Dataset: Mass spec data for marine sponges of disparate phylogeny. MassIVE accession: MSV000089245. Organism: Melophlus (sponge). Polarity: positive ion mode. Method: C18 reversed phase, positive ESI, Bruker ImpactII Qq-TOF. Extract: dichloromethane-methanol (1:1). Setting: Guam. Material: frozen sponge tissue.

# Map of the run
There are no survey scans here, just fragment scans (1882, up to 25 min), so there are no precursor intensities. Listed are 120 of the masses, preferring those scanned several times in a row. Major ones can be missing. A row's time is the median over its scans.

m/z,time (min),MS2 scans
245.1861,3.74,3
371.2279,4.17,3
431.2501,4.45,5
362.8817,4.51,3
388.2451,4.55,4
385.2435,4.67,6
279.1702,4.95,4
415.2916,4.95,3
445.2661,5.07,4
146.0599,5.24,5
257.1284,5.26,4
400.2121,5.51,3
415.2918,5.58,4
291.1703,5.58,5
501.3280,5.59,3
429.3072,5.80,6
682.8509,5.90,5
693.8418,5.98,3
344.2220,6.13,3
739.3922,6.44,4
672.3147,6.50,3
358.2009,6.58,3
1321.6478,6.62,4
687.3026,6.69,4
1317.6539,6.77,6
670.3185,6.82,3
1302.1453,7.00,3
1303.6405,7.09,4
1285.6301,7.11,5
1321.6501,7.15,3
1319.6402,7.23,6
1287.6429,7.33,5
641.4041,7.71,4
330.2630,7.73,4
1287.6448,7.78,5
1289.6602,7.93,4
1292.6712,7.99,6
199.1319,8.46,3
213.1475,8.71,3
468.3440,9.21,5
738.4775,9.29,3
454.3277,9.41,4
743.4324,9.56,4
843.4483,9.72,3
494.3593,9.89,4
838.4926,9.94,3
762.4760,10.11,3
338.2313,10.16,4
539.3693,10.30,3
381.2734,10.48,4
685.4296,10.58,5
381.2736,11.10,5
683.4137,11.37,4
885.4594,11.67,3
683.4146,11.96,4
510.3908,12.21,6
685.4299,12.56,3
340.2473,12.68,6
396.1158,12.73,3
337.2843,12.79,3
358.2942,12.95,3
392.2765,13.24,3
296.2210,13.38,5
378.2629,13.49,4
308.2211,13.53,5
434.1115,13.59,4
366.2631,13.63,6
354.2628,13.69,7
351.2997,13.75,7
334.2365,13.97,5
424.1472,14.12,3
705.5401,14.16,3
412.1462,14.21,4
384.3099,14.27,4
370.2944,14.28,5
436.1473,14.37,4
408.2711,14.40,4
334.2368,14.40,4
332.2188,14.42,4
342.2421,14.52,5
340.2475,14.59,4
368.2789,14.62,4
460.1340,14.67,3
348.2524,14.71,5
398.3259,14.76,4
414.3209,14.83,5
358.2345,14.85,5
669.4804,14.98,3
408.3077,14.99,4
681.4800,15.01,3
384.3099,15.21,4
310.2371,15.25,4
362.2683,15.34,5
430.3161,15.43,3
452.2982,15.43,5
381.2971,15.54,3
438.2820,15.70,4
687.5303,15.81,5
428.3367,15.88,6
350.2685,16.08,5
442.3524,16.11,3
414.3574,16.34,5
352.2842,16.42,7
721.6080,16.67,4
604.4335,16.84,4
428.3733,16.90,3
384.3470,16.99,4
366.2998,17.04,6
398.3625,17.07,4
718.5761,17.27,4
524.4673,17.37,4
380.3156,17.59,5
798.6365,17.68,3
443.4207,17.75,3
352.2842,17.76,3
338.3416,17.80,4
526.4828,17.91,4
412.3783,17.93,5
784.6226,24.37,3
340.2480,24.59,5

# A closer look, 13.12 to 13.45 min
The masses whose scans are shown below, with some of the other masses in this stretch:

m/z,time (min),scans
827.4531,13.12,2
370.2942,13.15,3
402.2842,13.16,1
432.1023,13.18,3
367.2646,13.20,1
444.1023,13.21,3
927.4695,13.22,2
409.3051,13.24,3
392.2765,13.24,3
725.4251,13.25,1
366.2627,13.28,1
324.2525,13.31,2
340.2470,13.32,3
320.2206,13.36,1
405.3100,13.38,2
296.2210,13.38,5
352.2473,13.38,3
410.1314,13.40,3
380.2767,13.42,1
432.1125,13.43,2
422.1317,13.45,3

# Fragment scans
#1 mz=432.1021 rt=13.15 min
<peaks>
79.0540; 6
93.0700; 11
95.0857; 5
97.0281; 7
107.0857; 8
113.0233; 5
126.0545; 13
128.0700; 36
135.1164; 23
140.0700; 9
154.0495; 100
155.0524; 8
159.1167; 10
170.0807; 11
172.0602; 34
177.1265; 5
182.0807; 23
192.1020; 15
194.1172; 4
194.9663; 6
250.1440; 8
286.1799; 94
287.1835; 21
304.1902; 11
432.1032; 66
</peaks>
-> Low-mass fragments fit 159.1167 C12H15+, 135.1164 C10H15+, 113.0233 C5H5O3+, 107.0857 C8H11+, 93.0700 C7H9+, 79.0540 C6H7+. Formula: undetermined. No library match.

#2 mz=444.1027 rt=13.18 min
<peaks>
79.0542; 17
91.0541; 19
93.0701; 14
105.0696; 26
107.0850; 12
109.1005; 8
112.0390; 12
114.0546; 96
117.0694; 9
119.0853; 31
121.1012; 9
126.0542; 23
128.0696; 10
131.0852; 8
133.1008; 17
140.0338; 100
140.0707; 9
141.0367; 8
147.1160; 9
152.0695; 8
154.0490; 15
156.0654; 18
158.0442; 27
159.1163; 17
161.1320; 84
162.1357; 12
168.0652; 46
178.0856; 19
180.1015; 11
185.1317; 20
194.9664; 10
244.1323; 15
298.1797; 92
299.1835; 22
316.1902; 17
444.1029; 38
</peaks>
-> Low-mass fragments fit 161.1320 C12H17+, 159.1163 C12H15+, 147.1160 C11H15+, 140.0707 C7H10NO2+, 140.0338 C6H6NO3+, 133.1008 C10H13+, 131.0852 C10H11+, 121.1012 C9H13+, 119.0853 C9H11+, 117.0694 C9H9+, 114.0546 C5H8NO2+, 112.0390 C5H6NO2+, 109.1005 C8H13+, 107.0850 C8H11+, 105.0696 C8H9+, 93.0701 C7H9+, 91.0541 C7H7+, 79.0542 C6H7+. Commonly read as 91.0541 (benzyl or tropylium), though other structures fit. Formula: undetermined. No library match.

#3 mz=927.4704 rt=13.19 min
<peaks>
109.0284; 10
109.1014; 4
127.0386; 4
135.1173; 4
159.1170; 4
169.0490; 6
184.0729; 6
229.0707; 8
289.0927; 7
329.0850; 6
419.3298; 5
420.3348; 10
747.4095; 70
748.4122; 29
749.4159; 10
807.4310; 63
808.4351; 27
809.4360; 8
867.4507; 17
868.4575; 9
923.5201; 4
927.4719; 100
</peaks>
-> C48H72NaO16+; most likely C48H72O16 as [M+Na]+. No structure assigned.
Peaks: 927.4719 precursor; 289.0927 C12H17O8+; 229.0707 C10H13O6+; 169.0490 C8H9O4+; 159.1170 C12H15+; 135.1173 C10H15+; 127.0386 C6H7O3+; 109.1014 C8H13+; 109.0284 C6H5O2+

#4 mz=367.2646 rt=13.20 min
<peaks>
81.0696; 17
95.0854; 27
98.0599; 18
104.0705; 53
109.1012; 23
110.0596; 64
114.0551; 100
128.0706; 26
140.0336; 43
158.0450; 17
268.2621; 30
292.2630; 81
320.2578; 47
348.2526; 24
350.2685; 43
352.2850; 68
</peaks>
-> Ion formula probably C21H36NO4+. What was isolated is the M+1 isotope of that ion.

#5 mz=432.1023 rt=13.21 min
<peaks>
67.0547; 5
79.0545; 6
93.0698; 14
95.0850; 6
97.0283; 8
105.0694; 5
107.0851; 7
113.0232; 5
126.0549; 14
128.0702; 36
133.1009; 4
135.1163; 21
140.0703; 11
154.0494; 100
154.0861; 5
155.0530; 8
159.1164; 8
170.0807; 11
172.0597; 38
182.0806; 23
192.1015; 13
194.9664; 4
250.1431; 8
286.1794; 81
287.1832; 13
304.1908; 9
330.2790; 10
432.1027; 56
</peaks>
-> Low-mass fragments fit 159.1164 C12H15+, 135.1163 C10H15+, 107.0851 C8H11+, 95.0850 C7H11+, 93.0698 C7H9+, 79.0545 C6H7+. Formula: undetermined. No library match.

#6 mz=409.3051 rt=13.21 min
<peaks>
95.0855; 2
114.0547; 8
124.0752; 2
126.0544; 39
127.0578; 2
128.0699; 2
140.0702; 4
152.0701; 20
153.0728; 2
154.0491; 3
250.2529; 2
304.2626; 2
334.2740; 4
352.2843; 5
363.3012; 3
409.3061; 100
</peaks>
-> Composition C23H41N2O4+; not identified further.
Peaks: 409.3061 precursor; 363.3012 C22H39N2O2+; 352.2843 C21H38NO3+; 334.2740 C21H36NO2+; 304.2626 C20H34NO+; 250.2529 C17H32N+; 154.0491 C7H8NO3+; 152.0701 C8H10NO2+; 140.0702 C7H10NO2+; 128.0699 C6H10NO2+; 126.0544 C6H8NO2+; 124.0752 C7H10NO+; 114.0547 C5H8NO2+; 95.0855 C7H11+

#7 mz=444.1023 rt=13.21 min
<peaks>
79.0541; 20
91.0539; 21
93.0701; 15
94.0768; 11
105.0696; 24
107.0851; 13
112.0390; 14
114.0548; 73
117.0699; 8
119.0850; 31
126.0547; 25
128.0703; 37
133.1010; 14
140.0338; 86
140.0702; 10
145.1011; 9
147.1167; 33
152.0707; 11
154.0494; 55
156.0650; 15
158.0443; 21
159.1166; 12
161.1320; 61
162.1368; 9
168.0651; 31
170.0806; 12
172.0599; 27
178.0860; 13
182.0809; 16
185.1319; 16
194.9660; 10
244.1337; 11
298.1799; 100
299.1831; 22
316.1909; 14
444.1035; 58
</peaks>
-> Low-mass fragments fit 161.1320 C12H17+, 159.1166 C12H15+, 152.0707 C8H10NO2+, 147.1167 C11H15+, 145.1011 C11H13+, 140.0338 C6H6NO3+, 133.1010 C10H13+, 119.0850 C9H11+, 117.0699 C9H9+, 114.0548 C5H8NO2+, 112.0390 C5H6NO2+, 107.0851 C8H11+, 105.0696 C8H9+, 93.0701 C7H9+, 91.0539 C7H7+, 79.0541 C6H7+. Commonly read as 91.0539 (benzyl or tropylium), though other structures fit. Formula: undetermined. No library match.

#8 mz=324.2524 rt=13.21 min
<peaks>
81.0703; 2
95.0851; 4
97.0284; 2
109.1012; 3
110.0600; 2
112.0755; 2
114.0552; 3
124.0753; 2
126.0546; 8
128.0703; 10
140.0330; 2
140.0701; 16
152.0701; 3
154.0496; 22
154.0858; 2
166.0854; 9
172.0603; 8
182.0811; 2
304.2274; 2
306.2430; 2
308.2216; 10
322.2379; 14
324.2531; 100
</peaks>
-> C19H34NO3+; most likely C19H33NO3 as [M+H]+. No structure assigned. Class: Pyrrolidines.
Peaks: 324.2531 precursor; 308.2216 C18H30NO3+; 306.2430 C19H32NO2+; 182.0811 C9H12NO3+; 166.0854 C9H12NO2+; 154.0858 C8H12NO2+; 154.0496 C7H8NO3+; 152.0701 C8H10NO2+; 140.0701 C7H10NO2+; 140.0330 C6H6NO3+; 128.0703 C6H10NO2+; 126.0546 C6H8NO2+; 124.0753 C7H10NO+; 114.0552 C5H8NO2+; 112.0755 C6H10NO+; 110.0600 C6H8NO+; 109.1012 C8H13+; 97.0284 C5H5O2+; 95.0851 C7H11+; 81.0703 C6H9+
Chance of each structure for C19H33NO3 [M+H]+: Melophlin O, CCC(C)CCCCCCCCC(O)=C1C(=O)C(C)N(C)C1=O, p=15%; Melophlin N, CC(C)CCCCCCCCCC(O)=C1C(=O)C(C)N(C)C1=O, p=12%; Melophlin C, CCCCCCCC(C)CCCC(O)=C1C(=O)C(C)N(C)C1=O, p=9%; melophlin B, CCCCCCCCC(C)CCC(O)=C1C(=O)C(C)N(C)C1=O, p=6%; not listed, p=58%

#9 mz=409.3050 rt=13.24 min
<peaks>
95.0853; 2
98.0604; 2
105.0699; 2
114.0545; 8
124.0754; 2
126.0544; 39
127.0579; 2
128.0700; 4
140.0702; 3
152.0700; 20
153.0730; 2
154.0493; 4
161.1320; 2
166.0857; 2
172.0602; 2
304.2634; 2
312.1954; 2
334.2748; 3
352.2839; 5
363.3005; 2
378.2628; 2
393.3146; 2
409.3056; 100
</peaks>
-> Composition C23H41N2O4+; not identified further.
Peaks: 409.3056 precursor; 378.2628 C22H36NO4+; 363.3005 C22H39N2O2+; 352.2839 C21H38NO3+; 334.2748 C21H36NO2+; 304.2634 C20H34NO+; 172.0602 C7H10NO4+; 166.0857 C9H12NO2+; 161.1320 C12H17+; 154.0493 C7H8NO3+; 152.0700 C8H10NO2+; 140.0702 C7H10NO2+; 128.0700 C6H10NO2+; 126.0544 C6H8NO2+; 124.0754 C7H10NO+; 114.0545 C5H8NO2+; 105.0699 C8H9+; 98.0604 C5H8NO+; 95.0853 C7H11+

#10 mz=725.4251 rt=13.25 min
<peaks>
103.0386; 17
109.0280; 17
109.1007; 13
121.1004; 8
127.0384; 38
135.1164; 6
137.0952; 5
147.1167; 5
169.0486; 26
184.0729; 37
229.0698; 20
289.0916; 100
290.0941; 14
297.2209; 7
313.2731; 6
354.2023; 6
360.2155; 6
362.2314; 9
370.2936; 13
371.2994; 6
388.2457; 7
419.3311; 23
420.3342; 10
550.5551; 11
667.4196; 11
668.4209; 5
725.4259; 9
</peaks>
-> Low-mass fragments fit 147.1167 C11H15+, 135.1164 C10H15+, 121.1004 C9H13+, 109.1007 C8H13+, 103.0386 C4H7O3+. Formula: undetermined. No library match.

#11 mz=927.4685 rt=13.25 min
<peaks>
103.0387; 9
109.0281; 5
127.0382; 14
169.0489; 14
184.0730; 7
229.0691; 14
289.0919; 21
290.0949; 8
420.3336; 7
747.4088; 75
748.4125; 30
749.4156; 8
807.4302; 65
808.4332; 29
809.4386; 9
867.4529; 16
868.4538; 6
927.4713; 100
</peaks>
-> C48H72NaO16+; most likely C48H72O16 as [M+Na]+. No structure assigned.
Peaks: 927.4713 precursor; 747.4088 C42H60NaO10+; 289.0919 C12H17O8+; 169.0489 C8H9O4+; 127.0382 C6H7O3+; 109.0281 C6H5O2+; 103.0387 C4H7O3+

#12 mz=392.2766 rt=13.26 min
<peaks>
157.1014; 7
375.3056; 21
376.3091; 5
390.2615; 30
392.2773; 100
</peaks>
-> Ion formula probably C23H38NO4+. This ion alone may not settle the call.

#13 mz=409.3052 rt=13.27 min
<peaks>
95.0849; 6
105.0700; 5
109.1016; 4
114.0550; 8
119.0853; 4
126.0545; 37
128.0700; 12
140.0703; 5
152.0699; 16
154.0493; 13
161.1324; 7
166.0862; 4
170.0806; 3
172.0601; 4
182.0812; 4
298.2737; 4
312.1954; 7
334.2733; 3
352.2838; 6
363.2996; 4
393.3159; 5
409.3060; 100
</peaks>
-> Composition C23H41N2O4+; not identified further.
Peaks: 409.3060 precursor; 363.2996 C22H39N2O2+; 352.2838 C21H38NO3+; 334.2733 C21H36NO2+; 298.2737 C18H36NO2+; 182.0812 C9H12NO3+; 172.0601 C7H10NO4+; 170.0806 C8H12NO3+; 166.0862 C9H12NO2+; 161.1324 C12H17+; 154.0493 C7H8NO3+; 152.0699 C8H10NO2+; 140.0703 C7H10NO2+; 128.0700 C6H10NO2+; 126.0545 C6H8NO2+; 119.0853 C9H11+; 114.0550 C5H8NO2+; 109.1016 C8H13+; 105.0700 C8H9+; 95.0849 C7H11+

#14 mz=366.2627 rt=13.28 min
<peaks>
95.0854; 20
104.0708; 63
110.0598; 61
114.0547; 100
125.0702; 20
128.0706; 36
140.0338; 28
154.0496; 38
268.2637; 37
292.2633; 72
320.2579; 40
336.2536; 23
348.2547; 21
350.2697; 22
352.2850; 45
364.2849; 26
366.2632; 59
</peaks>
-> C21H36NO4+; most likely C21H35NO4 as [M+H]+. No structure assigned.
Peaks: 366.2632 precursor; 348.2547 C21H34NO3+; 336.2536 C20H34NO3+; 320.2579 C20H34NO2+; 292.2633 C19H34NO+; 268.2637 C17H34NO+; 154.0496 C7H8NO3+; 140.0338 C6H6NO3+; 128.0706 C6H10NO2+; 114.0547 C5H8NO2+; 110.0598 C6H8NO+; 104.0708 C4H10NO2+; 95.0854 C7H11+

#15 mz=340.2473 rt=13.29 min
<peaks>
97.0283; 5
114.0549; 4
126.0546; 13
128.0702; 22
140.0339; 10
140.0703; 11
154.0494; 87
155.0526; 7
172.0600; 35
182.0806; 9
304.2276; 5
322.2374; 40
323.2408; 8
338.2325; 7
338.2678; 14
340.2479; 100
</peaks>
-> C19H34NO4+; most likely C19H33NO4 as [M+H]+. No structure assigned.
Peaks: 340.2479 precursor; 322.2374 C19H32NO3+; 304.2276 C19H30NO2+; 182.0806 C9H12NO3+; 172.0600 C7H10NO4+; 154.0494 C7H8NO3+; 140.0703 C7H10NO2+; 140.0339 C6H6NO3+; 128.0702 C6H10NO2+; 126.0546 C6H8NO2+; 114.0549 C5H8NO2+; 97.0283 C5H5O2+

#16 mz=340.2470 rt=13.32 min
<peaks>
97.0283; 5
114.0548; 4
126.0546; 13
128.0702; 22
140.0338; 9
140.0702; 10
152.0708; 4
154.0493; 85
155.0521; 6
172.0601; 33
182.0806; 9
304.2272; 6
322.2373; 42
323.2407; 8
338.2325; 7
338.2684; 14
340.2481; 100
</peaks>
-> C19H34NO4+; most likely C19H33NO4 as [M+H]+. No structure assigned.
Peaks: 340.2481 precursor; 322.2373 C19H32NO3+; 304.2272 C19H30NO2+; 182.0806 C9H12NO3+; 172.0601 C7H10NO4+; 154.0493 C7H8NO3+; 152.0708 C8H10NO2+; 140.0702 C7H10NO2+; 140.0338 C6H6NO3+; 128.0702 C6H10NO2+; 126.0546 C6H8NO2+; 114.0548 C5H8NO2+; 97.0283 C5H5O2+

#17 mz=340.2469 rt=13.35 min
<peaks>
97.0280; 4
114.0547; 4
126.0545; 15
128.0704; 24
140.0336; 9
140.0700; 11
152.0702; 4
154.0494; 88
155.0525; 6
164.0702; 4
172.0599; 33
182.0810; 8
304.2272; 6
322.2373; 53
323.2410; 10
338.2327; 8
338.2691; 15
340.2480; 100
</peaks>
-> C19H34NO4+; most likely C19H33NO4 as [M+H]+. No structure assigned.
Peaks: 340.2480 precursor; 322.2373 C19H32NO3+; 304.2272 C19H30NO2+; 182.0810 C9H12NO3+; 172.0599 C7H10NO4+; 164.0702 C9H10NO2+; 154.0494 C7H8NO3+; 152.0702 C8H10NO2+; 140.0700 C7H10NO2+; 140.0336 C6H6NO3+; 128.0704 C6H10NO2+; 126.0545 C6H8NO2+; 114.0547 C5H8NO2+; 97.0280 C5H5O2+

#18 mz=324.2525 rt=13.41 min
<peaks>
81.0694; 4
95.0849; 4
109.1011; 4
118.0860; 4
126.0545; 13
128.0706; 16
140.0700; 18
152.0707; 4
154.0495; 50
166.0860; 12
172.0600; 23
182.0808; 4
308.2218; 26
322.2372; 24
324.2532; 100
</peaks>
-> C19H34NO3+; most likely C19H33NO3 as [M+H]+. No structure assigned.
Peaks: 324.2532 precursor; 308.2218 C18H30NO3+; 182.0808 C9H12NO3+; 166.0860 C9H12NO2+; 154.0495 C7H8NO3+; 152.0707 C8H10NO2+; 140.0700 C7H10NO2+; 128.0706 C6H10NO2+; 126.0545 C6H8NO2+; 118.0860 C5H12NO2+; 109.1011 C8H13+; 95.0849 C7H11+; 81.0694 C6H9+
Chance of each structure for C19H33NO3 [M+H]+: Melophlin O, CCC(C)CCCCCCCCC(O)=C1C(=O)C(C)N(C)C1=O, p=15%; Melophlin N, CC(C)CCCCCCCCCC(O)=C1C(=O)C(C)N(C)C1=O, p=12%; Melophlin C, CCCCCCCC(C)CCCC(O)=C1C(=O)C(C)N(C)C1=O, p=9%; melophlin B, CCCCCCCCC(C)CCC(O)=C1C(=O)C(C)N(C)C1=O, p=6%; not listed, p=58%

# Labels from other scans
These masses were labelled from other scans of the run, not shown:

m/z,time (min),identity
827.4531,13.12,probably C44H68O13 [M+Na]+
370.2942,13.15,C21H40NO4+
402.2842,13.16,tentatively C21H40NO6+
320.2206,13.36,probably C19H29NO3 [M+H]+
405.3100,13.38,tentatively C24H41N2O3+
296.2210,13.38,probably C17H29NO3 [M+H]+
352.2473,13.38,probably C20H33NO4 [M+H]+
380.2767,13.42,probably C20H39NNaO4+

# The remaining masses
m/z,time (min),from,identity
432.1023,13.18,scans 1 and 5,no label
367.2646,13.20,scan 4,perhaps an isotope peak of C21H36NO4+
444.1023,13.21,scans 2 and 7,no label
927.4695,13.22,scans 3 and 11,probably C48H72O16 [M+Na]+
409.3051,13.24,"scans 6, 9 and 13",C23H41N2O4+
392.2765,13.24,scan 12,tentatively C23H38NO4+
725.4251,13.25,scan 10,no label
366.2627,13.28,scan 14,probably C21H35NO4 [M+H]+
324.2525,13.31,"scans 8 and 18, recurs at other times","probably C19H33NO3 [M+H]+ (perhaps background, or a peak's tail)"
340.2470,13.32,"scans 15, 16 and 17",probably C19H33NO4 [M+H]+
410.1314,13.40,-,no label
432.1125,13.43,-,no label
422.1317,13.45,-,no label